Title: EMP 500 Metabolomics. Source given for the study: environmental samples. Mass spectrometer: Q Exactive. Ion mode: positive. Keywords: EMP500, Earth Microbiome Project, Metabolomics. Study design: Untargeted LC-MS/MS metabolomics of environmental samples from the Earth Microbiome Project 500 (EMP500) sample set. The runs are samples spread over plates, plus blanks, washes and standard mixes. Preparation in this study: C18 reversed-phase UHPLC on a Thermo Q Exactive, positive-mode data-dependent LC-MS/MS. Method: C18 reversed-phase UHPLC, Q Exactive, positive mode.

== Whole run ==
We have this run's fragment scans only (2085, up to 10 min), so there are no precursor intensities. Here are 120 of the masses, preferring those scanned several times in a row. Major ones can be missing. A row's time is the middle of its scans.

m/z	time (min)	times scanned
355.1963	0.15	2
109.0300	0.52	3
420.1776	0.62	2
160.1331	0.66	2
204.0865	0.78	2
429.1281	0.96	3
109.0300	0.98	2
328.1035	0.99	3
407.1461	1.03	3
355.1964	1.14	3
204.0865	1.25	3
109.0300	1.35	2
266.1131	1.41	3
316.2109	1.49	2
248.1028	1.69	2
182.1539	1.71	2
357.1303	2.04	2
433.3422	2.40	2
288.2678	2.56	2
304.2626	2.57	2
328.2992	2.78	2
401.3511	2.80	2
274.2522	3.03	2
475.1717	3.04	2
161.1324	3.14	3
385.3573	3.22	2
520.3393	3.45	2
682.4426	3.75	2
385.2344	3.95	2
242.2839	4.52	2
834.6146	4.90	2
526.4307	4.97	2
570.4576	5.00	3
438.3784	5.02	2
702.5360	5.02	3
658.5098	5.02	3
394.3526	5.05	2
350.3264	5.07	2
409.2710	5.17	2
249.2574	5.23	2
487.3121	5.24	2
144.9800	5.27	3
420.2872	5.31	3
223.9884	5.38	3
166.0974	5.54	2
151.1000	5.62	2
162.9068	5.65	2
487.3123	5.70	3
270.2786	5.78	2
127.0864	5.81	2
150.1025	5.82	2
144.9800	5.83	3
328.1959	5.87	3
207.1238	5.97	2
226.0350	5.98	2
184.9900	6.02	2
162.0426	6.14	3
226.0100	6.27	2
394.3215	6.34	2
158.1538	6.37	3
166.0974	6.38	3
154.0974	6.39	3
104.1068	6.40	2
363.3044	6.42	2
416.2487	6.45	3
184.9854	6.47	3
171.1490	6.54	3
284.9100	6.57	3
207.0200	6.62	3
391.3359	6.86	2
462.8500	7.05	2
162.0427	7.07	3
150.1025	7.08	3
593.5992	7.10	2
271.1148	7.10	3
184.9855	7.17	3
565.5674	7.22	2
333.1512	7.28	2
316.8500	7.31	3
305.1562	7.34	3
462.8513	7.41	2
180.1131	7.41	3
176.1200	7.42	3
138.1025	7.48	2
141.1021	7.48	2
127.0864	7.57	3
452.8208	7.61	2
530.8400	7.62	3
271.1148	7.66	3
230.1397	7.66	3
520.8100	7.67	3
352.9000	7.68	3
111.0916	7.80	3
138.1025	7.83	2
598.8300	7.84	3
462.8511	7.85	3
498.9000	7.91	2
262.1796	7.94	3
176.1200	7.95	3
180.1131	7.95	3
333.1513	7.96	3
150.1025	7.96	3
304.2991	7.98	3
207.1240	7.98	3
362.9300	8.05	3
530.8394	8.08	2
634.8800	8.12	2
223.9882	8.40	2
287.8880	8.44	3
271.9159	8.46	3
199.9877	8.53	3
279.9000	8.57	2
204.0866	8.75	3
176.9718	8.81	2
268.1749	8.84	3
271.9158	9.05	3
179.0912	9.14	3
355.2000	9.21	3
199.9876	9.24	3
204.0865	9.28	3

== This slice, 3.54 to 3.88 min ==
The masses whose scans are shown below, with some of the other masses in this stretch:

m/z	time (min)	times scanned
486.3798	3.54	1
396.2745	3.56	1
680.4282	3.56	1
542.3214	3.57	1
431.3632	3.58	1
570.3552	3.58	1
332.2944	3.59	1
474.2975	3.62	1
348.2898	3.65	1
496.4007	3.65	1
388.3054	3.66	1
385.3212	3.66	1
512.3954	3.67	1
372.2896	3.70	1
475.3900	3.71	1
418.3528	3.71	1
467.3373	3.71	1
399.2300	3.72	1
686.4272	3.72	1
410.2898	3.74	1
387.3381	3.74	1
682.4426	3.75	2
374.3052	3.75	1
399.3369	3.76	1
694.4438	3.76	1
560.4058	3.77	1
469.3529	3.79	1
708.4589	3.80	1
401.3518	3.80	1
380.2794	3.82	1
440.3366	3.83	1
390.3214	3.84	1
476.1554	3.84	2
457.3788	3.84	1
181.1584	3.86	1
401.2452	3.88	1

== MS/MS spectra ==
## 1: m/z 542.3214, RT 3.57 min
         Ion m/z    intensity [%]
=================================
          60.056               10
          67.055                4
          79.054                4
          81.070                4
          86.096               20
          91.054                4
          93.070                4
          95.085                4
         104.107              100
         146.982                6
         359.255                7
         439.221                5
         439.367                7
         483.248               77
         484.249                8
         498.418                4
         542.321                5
Likely formula C26H50NO7P ([M+Na]+, ion C26H50NNaO7P+). Likely class: Glycerophospholipids.

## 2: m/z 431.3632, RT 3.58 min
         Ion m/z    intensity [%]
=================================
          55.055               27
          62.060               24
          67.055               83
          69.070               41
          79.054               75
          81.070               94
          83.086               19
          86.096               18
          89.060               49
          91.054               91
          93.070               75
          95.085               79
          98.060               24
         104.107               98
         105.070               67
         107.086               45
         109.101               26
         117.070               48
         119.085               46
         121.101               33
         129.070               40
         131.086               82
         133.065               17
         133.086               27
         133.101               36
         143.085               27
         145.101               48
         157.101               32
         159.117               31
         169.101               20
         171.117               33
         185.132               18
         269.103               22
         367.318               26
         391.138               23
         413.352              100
Assigned product ions: 413.352 C27H45N2O+, 104.107 C5H14NO+. Tentative composition C27H47N2O2+.

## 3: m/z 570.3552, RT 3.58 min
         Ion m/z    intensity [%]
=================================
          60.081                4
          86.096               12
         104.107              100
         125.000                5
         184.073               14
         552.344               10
Likely formula C30H52NO7P ([M+H]+, ion C30H53NO7P+).

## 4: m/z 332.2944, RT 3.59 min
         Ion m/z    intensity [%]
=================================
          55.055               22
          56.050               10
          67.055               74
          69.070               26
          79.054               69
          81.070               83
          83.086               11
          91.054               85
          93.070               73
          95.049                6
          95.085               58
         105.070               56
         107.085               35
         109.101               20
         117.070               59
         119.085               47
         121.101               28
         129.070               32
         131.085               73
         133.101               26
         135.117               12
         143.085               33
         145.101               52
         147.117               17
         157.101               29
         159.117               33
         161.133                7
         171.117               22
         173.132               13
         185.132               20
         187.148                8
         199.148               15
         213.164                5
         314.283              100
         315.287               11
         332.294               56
The ion is C22H38NO+.

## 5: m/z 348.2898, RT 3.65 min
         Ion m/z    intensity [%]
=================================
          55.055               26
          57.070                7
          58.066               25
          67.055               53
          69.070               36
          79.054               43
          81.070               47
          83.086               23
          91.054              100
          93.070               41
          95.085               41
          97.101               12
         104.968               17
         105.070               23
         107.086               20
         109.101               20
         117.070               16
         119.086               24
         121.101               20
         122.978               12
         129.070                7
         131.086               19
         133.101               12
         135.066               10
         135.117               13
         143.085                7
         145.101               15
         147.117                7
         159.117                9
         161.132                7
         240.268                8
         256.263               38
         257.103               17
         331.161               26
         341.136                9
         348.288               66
The ion is C22H38NO2+.

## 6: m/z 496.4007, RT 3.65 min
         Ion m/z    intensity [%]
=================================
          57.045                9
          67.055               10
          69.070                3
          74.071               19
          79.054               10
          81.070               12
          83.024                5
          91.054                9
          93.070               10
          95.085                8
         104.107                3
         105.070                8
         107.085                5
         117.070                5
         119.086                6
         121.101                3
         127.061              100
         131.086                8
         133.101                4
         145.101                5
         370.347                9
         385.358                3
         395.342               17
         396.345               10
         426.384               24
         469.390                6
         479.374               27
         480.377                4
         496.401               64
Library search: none. Candidate ion formulas, none certain: C30H50N5O+ 0.12. Losses from the precursor: NH3 to 479.374. By mass alone: 93.070 C7H9+, 81.070 C6H9+, 79.054 C6H7+, 74.071 C2H8N3+, 67.055 C5H7+.

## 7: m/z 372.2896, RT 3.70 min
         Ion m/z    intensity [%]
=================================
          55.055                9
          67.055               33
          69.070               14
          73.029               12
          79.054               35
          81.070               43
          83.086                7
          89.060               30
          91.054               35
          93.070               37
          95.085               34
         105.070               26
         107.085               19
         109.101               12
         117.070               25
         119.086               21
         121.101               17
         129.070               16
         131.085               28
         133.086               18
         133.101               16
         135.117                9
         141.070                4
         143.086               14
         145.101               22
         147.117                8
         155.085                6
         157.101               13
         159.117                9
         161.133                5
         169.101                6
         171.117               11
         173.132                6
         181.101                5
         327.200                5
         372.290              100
The ion is C24H38NO2+.

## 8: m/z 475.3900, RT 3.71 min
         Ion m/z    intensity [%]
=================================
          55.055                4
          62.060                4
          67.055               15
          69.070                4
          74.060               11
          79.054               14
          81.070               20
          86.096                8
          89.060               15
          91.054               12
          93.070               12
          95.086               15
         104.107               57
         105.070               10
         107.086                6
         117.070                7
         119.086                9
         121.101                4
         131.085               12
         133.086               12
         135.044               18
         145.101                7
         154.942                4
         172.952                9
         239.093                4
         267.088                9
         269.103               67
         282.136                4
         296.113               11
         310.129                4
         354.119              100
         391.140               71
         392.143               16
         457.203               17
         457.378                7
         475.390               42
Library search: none. Formula: undetermined. By mass alone: 104.107 C5H14NO+, 95.086 C7H11+, 89.060 C4H9O2+, 81.070 C6H9+, 67.055 C5H7+.

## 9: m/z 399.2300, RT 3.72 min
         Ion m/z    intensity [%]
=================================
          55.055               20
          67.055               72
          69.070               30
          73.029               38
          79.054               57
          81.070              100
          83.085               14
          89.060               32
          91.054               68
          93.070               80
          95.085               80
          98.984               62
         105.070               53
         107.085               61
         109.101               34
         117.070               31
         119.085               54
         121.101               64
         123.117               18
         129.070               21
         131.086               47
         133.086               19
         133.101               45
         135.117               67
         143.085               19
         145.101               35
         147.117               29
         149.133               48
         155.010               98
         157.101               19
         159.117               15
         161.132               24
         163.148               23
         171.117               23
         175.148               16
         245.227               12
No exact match. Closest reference: 3Beta-Hydroxy-23,24-Bisnorchol-5-Enic Acid, CC(C(=O)O)C1CCC2C3CC=C4CC(O)CCC4(C)C3CCC12C ([M+K]+ 385.2140), shifted by +14.0157 (+CH2). Likely C23H36O3, observed as [M+K]+. The formula is firmer than the structure.

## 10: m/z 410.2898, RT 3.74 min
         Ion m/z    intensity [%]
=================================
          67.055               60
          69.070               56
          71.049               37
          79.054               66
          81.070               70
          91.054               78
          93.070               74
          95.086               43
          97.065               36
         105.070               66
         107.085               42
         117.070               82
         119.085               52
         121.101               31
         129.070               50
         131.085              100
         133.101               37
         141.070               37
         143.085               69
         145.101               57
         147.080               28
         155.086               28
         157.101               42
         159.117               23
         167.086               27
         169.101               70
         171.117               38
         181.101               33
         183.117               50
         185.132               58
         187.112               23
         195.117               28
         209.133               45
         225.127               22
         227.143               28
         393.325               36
Fragment formulas: 131.085 C10H11+, 117.070 C9H9+, 93.070 C7H9+, 91.054 C7H7+. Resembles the [M+NH4]+ spectrum of Limaprost (CCCCC(C)CC(O)C=CC1C(O)CC(=O)C1CCCCC=CC(=O)O, m/z 398.2901); the precursor differs by +C. So [M+NH4]+ of C23H36O5. Treat the relationship as a lead only.

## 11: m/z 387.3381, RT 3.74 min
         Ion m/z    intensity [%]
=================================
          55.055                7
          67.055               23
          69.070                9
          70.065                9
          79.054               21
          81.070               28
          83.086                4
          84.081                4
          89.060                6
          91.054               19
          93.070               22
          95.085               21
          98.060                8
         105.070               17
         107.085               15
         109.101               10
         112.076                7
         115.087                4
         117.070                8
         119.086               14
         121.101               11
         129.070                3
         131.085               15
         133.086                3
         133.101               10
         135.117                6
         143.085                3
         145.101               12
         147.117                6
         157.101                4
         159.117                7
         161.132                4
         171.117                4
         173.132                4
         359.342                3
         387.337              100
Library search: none. Formula: undetermined. By mass alone: 95.085 C7H11+, 93.070 C7H9+, 81.070 C6H9+, 79.054 C6H7+, 67.055 C5H7+.

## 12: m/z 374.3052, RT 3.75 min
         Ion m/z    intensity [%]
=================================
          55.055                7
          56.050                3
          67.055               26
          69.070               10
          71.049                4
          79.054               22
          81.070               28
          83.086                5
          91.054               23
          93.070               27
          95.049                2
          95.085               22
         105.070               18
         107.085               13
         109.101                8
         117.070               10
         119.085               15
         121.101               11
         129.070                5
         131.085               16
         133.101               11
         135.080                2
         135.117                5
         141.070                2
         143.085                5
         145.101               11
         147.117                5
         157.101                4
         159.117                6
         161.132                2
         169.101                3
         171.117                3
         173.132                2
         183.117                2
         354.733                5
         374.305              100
Peaks explained: 93.070 C7H9+, 81.070 C6H9+. The ion is C24H40NO2+.

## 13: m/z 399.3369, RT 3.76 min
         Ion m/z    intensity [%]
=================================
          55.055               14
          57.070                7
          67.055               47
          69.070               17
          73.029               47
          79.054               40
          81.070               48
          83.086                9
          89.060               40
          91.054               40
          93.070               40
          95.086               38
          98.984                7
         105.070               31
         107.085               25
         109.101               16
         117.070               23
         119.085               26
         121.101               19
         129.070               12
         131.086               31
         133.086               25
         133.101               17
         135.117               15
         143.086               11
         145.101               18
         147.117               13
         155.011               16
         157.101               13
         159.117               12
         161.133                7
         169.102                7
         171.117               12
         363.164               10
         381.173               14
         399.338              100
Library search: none. Formula: undetermined. By mass alone: 93.070 C7H9+, 91.054 C7H7+, 81.070 C6H9+, 73.029 C3H5O2+, 67.055 C5H7+.

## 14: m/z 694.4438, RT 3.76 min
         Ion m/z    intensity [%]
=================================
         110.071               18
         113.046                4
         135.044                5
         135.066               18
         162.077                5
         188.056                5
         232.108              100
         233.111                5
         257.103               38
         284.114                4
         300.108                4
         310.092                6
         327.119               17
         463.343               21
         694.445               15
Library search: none. Formula: undetermined. By mass alone: 135.066 C6H7N4+, 110.071 C5H8N3+.

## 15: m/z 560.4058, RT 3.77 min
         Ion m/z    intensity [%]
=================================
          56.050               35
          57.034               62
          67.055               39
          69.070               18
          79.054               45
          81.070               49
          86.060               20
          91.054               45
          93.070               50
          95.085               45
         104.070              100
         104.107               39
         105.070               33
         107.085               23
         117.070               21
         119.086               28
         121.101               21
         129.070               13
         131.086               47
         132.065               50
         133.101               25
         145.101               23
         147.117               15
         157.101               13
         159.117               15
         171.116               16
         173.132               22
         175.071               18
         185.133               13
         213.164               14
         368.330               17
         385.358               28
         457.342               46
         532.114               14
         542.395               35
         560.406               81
The ion is C32H54N3O5+.

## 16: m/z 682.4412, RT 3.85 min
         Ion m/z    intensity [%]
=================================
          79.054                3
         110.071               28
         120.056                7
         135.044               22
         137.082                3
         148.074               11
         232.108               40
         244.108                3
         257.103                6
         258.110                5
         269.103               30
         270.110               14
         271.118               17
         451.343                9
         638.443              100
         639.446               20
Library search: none. Formula: undetermined. By mass alone: 120.056 C6H6N3+, 110.071 C5H8N3+.

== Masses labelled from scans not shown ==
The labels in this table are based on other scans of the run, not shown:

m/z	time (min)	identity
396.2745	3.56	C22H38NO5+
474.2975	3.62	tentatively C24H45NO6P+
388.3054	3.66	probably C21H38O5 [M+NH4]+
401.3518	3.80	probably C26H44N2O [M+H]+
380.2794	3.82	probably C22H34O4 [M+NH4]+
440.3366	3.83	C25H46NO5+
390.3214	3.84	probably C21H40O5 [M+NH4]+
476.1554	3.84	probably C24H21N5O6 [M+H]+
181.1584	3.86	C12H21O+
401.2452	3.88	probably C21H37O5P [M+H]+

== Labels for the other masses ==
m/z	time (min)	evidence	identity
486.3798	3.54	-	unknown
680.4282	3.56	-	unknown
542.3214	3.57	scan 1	probably C26H50NO7P [M+Na]+
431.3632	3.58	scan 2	tentatively C27H47N2O2+
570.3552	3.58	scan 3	probably C30H52NO7P [M+H]+
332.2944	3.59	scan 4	C22H38NO+
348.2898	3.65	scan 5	C22H38NO2+
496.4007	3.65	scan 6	unknown
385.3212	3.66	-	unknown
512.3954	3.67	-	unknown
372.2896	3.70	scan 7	C24H38NO2+
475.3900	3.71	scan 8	unknown
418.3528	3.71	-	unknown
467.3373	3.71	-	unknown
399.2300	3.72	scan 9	probably C23H36O3 [M+K]+
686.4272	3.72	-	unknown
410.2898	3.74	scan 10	probably C23H36O5 [M+NH4]+
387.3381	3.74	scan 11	unknown
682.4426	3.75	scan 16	unknown
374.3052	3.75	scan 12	C24H40NO2+
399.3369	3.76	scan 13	unknown
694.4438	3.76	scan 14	unknown
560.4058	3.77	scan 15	C32H54N3O5+
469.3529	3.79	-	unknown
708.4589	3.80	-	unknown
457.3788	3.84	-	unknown